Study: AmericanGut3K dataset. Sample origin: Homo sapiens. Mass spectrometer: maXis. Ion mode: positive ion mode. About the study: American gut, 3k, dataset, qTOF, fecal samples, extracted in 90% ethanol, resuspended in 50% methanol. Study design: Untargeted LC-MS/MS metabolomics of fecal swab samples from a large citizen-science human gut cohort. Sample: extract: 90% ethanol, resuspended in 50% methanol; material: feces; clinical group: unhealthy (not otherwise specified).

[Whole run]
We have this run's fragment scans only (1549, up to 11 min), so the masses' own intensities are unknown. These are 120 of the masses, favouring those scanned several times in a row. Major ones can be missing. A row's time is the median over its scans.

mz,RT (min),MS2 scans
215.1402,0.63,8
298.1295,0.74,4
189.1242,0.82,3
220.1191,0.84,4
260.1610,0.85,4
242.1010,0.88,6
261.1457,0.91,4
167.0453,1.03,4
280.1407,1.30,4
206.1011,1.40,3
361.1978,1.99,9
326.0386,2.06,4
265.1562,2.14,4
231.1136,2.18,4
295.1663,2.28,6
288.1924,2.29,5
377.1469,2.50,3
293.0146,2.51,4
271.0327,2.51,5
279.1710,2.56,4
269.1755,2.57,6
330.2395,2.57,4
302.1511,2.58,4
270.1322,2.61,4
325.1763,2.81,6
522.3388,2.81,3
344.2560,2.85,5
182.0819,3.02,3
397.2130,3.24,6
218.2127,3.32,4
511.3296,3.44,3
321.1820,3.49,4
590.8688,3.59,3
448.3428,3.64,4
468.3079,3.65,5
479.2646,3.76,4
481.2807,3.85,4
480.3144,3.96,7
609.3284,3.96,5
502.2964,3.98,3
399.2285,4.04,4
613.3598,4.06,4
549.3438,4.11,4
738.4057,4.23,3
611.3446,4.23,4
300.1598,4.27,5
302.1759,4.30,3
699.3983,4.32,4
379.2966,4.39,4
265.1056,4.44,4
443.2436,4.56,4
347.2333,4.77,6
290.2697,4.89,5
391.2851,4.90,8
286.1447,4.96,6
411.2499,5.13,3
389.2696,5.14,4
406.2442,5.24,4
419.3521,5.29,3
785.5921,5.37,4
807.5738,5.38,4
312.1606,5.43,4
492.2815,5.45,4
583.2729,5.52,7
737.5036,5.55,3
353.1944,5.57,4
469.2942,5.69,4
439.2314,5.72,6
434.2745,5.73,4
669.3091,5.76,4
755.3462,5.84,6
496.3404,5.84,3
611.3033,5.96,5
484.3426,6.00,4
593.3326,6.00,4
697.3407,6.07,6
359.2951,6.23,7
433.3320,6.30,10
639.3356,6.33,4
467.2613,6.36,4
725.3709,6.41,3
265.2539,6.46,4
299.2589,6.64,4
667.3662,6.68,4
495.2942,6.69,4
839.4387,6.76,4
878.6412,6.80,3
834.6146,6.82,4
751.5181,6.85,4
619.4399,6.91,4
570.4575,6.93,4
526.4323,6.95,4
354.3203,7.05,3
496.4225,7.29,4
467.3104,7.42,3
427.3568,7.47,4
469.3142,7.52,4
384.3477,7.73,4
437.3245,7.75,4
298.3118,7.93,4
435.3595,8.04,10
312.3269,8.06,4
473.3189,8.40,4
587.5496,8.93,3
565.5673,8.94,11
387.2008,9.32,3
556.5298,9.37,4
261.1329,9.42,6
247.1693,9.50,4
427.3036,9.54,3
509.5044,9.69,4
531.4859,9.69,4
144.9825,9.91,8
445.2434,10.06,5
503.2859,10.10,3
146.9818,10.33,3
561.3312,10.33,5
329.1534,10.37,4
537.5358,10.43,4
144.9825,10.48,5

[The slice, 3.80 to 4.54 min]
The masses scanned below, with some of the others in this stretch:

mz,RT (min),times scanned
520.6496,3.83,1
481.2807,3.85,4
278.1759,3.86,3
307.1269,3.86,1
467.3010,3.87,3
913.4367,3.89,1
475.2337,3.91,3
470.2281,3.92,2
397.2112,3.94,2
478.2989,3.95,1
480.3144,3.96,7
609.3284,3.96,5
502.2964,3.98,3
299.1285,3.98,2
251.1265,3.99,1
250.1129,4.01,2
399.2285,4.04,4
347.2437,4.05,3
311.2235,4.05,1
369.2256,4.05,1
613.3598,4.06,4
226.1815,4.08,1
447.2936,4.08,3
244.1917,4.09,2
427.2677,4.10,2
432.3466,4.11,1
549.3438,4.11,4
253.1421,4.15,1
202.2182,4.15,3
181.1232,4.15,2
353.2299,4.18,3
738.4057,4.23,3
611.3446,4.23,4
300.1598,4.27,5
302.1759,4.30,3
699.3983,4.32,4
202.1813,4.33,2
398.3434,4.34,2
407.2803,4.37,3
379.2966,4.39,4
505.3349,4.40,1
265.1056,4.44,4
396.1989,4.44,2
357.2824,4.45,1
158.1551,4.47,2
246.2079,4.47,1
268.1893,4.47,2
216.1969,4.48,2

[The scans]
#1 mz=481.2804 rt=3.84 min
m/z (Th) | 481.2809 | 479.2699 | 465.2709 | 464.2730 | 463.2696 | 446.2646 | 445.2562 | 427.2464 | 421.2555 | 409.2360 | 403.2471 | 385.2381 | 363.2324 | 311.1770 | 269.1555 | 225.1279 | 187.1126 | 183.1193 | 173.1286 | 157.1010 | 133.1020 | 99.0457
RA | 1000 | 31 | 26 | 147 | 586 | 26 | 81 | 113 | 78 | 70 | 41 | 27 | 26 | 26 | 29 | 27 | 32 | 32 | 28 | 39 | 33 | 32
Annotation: Ion C26H41O8+, likely [M+H]+ of C26H40O8; structure open.
Peak assignments: 157.1010: C12H13+; 187.1126: C13H15O+; 225.1279: C16H17O+; 363.2324: C25H31O2+; 385.2381: C24H33O4+; 403.2471: C24H35O5+; 409.2360: C26H33O4+; 421.2555: C24H37O6+; 427.2464: C26H35O5+; 445.2562: C26H37O6+; 463.2696: C26H39O7+; 481.2809: precursor

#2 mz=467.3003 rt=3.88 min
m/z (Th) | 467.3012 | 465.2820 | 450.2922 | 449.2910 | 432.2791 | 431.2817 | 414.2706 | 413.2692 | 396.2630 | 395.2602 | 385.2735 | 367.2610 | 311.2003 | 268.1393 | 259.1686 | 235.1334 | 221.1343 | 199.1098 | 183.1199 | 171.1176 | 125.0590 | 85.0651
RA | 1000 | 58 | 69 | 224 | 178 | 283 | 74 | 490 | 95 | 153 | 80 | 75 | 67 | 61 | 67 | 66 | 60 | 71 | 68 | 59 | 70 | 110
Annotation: The ion is C26H43O7+.

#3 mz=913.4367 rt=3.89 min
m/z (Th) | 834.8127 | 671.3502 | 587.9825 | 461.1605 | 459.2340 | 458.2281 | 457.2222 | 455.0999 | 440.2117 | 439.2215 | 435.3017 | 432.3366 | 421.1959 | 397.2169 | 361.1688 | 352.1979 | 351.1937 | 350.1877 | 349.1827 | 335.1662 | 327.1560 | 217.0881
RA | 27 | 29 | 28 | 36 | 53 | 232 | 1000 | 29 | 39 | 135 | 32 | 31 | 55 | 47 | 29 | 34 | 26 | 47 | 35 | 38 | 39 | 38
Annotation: Ion formula probably C52H65O14+. This ion alone may not settle the call.
Peak assignments: 397.2169: C28H29O2+; 421.1959: C33H25+; 457.2222: C26H33O7+

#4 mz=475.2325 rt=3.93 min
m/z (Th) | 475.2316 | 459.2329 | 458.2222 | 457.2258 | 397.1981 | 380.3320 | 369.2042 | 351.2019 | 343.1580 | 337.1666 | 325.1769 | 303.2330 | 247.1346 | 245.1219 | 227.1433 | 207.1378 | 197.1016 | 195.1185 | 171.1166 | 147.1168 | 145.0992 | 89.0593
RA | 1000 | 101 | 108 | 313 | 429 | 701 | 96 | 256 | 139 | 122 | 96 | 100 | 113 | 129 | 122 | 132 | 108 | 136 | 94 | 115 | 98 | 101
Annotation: Ion formula probably C26H35O8+. This scan alone may not settle the call.

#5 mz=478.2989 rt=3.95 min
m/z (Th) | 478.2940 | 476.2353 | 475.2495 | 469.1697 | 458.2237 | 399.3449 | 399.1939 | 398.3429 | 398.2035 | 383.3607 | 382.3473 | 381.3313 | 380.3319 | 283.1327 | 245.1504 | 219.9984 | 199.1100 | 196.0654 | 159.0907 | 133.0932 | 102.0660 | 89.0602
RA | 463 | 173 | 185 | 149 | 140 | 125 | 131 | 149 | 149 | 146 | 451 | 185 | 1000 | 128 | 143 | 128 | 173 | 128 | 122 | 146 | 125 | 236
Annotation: Ion formula probably C27H44NO4S+. This scan alone may not settle the call.

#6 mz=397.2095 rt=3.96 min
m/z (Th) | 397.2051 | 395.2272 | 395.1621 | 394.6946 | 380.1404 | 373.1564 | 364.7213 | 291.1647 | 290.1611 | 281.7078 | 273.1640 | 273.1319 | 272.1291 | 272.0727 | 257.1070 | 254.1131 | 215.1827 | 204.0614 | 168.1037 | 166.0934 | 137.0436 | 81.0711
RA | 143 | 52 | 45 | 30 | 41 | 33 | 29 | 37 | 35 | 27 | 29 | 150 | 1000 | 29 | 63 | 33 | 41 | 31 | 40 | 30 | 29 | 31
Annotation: Ion C23H29N2O4+, likely [M+H]+ of C23H28N2O4; structure open. This scan alone may not settle the call.
Peak assignments: 272.1291: C16H18NO3+

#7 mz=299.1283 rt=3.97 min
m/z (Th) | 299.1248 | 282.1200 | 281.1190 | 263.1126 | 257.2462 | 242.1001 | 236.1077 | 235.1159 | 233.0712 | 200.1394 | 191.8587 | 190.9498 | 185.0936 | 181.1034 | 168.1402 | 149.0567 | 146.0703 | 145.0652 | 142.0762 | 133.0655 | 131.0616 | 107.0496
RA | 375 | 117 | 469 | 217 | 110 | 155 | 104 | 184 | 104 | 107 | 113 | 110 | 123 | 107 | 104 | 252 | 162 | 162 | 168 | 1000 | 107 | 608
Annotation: [M+H]+ of C18H18O4; best candidate, uncertain: Enterolactone, O=C1OCC(Cc2cccc(O)c2)C1Cc1cccc(O)c1.

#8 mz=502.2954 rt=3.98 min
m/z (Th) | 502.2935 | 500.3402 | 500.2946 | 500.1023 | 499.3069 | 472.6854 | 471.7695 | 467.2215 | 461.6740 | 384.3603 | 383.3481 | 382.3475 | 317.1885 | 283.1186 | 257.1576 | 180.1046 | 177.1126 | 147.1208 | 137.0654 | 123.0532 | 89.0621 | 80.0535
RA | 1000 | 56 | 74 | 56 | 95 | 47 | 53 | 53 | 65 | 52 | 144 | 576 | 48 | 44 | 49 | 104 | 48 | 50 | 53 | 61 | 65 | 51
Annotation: Ion formula probably C27H45NNaO4S+.

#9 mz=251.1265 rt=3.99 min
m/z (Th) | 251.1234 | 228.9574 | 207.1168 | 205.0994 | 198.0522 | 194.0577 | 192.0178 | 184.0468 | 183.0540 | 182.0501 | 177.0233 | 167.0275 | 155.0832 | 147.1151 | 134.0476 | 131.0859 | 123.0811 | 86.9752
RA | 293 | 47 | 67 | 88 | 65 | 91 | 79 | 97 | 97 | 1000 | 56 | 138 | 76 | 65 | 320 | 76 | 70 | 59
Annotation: By mass alone: 131.0859 C10H11+, 123.0811 C8H11O+. Formula: undetermined. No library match.

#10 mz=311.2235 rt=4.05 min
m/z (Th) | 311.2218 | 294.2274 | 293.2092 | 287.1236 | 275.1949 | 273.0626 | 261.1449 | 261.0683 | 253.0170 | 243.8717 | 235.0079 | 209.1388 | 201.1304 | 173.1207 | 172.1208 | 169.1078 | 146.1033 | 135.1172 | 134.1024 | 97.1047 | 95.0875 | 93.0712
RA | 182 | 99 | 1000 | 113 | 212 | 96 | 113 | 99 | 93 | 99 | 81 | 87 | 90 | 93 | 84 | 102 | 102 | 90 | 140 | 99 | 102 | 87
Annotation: The ion is C18H31O4+. This scan alone may not settle the call.
Peak assignments: 135.1172: C10H15+; 293.2092: C18H29O3+; 311.2218: precursor
Chance of each structure for C18H30O4 [M+H]+: Plymuthipyranone B, CCCCCCCCCC1CC(=O)C(=C(O)CCC)C(=O)O1: 0.07; 3-(1-hydroxyoctylidene)-6-pentyloxane-2,4-dione, CCCCCCCC(O)=C1C(=O)CC(CCCCC)OC1=O: 0.03; something else: 0.90

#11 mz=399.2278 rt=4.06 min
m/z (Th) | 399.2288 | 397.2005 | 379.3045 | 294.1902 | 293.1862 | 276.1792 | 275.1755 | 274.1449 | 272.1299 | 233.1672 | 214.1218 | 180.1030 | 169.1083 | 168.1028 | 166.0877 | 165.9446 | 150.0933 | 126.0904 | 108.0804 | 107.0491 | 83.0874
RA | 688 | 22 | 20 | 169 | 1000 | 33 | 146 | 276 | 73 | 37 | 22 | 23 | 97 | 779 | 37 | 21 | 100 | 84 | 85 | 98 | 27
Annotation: Ion C23H31N2O4+, likely [M+H]+ of C23H30N2O4; structure open.
Peak assignments: 107.0491: C7H7O+; 108.0804: C7H10N+; 126.0904: C7H12NO+; 274.1449: C16H20NO3+; 275.1755: C16H23N2O2+; 293.1862: C16H25N2O3+; 399.2288: precursor

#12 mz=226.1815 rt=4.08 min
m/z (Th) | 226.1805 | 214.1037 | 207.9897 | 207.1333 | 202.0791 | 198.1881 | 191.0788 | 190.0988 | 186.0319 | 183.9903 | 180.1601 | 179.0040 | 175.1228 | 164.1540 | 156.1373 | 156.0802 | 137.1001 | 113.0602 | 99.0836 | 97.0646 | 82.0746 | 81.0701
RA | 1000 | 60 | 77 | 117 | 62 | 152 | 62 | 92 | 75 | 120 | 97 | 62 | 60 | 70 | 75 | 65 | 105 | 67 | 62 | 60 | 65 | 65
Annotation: The ion is C13H24NO2+. This scan alone may not settle the call.

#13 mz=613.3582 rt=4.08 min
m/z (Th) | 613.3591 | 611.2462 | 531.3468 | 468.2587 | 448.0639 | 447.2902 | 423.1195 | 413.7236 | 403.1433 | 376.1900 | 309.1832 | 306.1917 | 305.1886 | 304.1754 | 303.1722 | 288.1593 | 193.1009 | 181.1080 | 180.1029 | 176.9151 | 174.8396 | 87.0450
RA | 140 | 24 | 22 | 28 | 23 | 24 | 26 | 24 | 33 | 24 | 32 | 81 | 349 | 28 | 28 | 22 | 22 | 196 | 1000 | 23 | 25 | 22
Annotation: Ion formula probably C33H49N4O7+.

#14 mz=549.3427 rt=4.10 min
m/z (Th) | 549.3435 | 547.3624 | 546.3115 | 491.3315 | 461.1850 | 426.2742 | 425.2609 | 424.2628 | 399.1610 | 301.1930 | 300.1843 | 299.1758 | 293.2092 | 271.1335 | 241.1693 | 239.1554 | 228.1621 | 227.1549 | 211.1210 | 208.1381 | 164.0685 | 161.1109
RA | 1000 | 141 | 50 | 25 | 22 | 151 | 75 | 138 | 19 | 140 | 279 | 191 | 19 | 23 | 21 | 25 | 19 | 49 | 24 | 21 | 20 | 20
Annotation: Ion C32H45N4O4+, likely [M+H]+ of C32H44N4O4; structure open. This scan alone may not settle the call.
Peak assignments: 227.1549: C15H19N2+; 241.1693: C16H21N2+; 271.1335: C17H19O3+; 299.1758: C18H23N2O2+; 300.1843: C18H24N2O2+•; 301.1930: C23H25+; 424.2628: C30H34NO+; 426.2742: C25H36N3O3+; 549.3435: precursor

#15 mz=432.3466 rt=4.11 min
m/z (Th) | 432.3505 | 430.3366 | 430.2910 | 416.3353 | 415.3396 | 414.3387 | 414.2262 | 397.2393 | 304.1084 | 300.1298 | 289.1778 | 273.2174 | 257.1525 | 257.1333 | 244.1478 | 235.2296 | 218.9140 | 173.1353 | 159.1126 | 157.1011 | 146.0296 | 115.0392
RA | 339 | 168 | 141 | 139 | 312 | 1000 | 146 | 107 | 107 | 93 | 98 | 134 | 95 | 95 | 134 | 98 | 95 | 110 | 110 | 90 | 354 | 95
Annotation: The ion is C27H46NO3+. Some main peaks are unassigned, so the spectrum may be mixed.

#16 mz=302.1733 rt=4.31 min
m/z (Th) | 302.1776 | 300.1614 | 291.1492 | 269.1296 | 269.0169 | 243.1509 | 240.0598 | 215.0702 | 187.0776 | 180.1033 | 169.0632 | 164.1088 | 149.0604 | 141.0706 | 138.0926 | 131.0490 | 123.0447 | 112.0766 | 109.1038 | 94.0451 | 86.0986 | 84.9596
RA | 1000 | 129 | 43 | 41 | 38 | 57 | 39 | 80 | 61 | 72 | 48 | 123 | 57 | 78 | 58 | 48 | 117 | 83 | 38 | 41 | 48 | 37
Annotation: By mass alone: 123.0447 C7H7O2+. Formula: undetermined. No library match.

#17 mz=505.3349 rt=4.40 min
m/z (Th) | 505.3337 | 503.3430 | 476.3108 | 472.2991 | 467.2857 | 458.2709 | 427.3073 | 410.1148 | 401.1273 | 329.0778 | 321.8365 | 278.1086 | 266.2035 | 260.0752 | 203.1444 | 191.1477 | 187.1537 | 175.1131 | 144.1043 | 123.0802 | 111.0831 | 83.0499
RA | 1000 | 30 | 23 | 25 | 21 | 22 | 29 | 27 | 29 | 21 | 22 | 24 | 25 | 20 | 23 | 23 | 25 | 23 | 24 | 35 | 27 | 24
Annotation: Ion formula probably C26H49O9+. This scan alone may not settle the call.

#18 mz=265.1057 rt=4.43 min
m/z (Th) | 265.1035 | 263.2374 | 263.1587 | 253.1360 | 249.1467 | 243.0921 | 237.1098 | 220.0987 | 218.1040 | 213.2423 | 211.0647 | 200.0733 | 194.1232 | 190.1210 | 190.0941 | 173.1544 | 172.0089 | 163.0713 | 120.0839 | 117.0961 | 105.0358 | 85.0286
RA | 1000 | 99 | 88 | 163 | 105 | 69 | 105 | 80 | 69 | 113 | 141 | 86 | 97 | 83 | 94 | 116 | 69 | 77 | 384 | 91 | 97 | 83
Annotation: Precursor loses CO to 237.1098. By mass alone: 85.0286 C4H5O2+. Formula: undetermined. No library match.

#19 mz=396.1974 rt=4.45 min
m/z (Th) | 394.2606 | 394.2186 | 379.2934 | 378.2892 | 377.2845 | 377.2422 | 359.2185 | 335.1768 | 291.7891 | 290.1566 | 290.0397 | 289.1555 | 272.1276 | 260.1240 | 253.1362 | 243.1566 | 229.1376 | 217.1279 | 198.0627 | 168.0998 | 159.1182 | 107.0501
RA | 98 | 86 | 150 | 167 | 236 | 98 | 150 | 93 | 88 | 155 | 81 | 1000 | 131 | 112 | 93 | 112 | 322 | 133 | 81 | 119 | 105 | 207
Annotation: Ion formula probably C18H31NNaO7+. This ion alone may not settle the call.

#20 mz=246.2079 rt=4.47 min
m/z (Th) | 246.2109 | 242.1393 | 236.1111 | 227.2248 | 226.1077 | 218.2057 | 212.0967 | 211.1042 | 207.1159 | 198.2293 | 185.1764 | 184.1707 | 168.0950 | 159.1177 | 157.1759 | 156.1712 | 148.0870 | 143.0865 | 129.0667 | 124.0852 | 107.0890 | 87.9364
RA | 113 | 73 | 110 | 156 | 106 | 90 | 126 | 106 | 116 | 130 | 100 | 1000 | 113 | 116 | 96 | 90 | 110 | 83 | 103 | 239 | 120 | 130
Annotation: Ion formula probably C13H28NO3+. This scan alone may not settle the call. Some main peaks are unassigned, so the spectrum may be mixed.

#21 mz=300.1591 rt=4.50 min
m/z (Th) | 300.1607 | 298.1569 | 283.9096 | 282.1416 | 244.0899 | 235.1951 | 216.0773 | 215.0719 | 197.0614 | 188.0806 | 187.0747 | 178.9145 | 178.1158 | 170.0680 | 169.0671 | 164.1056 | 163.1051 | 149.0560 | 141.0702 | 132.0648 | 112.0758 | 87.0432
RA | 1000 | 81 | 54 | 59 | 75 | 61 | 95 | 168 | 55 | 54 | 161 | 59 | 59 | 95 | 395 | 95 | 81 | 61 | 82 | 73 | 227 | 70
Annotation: The ion is C18H22NO3+.

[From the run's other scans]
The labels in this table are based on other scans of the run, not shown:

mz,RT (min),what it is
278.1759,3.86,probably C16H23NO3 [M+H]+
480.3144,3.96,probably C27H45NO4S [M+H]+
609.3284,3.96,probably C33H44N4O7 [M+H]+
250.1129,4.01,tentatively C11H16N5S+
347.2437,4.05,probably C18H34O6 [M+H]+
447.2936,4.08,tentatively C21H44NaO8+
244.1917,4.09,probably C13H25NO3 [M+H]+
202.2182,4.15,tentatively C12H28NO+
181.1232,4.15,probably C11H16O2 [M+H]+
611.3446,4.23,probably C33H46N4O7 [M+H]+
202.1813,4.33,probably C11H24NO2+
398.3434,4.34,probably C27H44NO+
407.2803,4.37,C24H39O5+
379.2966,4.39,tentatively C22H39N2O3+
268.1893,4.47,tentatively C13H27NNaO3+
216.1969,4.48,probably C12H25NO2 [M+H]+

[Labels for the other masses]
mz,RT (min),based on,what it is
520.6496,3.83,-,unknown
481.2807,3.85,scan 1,probably C26H40O8 [M+H]+
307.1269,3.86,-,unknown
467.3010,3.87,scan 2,probably C26H43O7+
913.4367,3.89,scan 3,tentatively C52H65O14+
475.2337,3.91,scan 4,tentatively C26H35O8+
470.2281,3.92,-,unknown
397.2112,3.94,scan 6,probably C23H28N2O4 [M+H]+
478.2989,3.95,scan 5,tentatively C27H44NO4S+
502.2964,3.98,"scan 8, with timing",probably [M+Na]+ of the molecule that gives 480.3144 (C27H45NO4S)
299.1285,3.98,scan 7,"tentatively Enterolactone, C18H18O4 [M+H]+"
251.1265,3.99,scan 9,unknown
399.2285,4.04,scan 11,probably C23H30N2O4 [M+H]+
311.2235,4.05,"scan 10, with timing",probably [M+H-2H2O]+ of the molecule that gives 347.2437 (C18H34O6)
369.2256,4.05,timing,probably [M+Na]+ of the molecule that gives 347.2437 (C18H34O6)
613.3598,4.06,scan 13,tentatively C33H49N4O7+
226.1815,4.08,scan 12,probably C13H24NO2+
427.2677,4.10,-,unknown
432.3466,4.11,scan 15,probably C27H46NO3+ (the spectrum may be mixed)
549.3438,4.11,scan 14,probably C32H44N4O4 [M+H]+
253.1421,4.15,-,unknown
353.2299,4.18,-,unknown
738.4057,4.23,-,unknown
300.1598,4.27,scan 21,probably C18H22NO3+
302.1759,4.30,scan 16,unknown
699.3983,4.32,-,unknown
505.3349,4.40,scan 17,tentatively C26H49O9+
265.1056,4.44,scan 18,unknown
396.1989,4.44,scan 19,tentatively C18H31NNaO7+
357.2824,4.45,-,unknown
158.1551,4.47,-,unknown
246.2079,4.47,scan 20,tentatively C13H28NO3+ (the spectrum may be mixed)

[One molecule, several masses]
- At 3.96 min, 2 masses probably come from one molecule, C27H45NO4S: 480.3144 [M+H]+ and 502.2964 [M+Na]+.
- At 4.05 min, 3 masses probably come from one molecule, C18H34O6: 347.2437 [M+H]+, 369.2256 [M+Na]+ and 311.2235 [M+H-2H2O]+.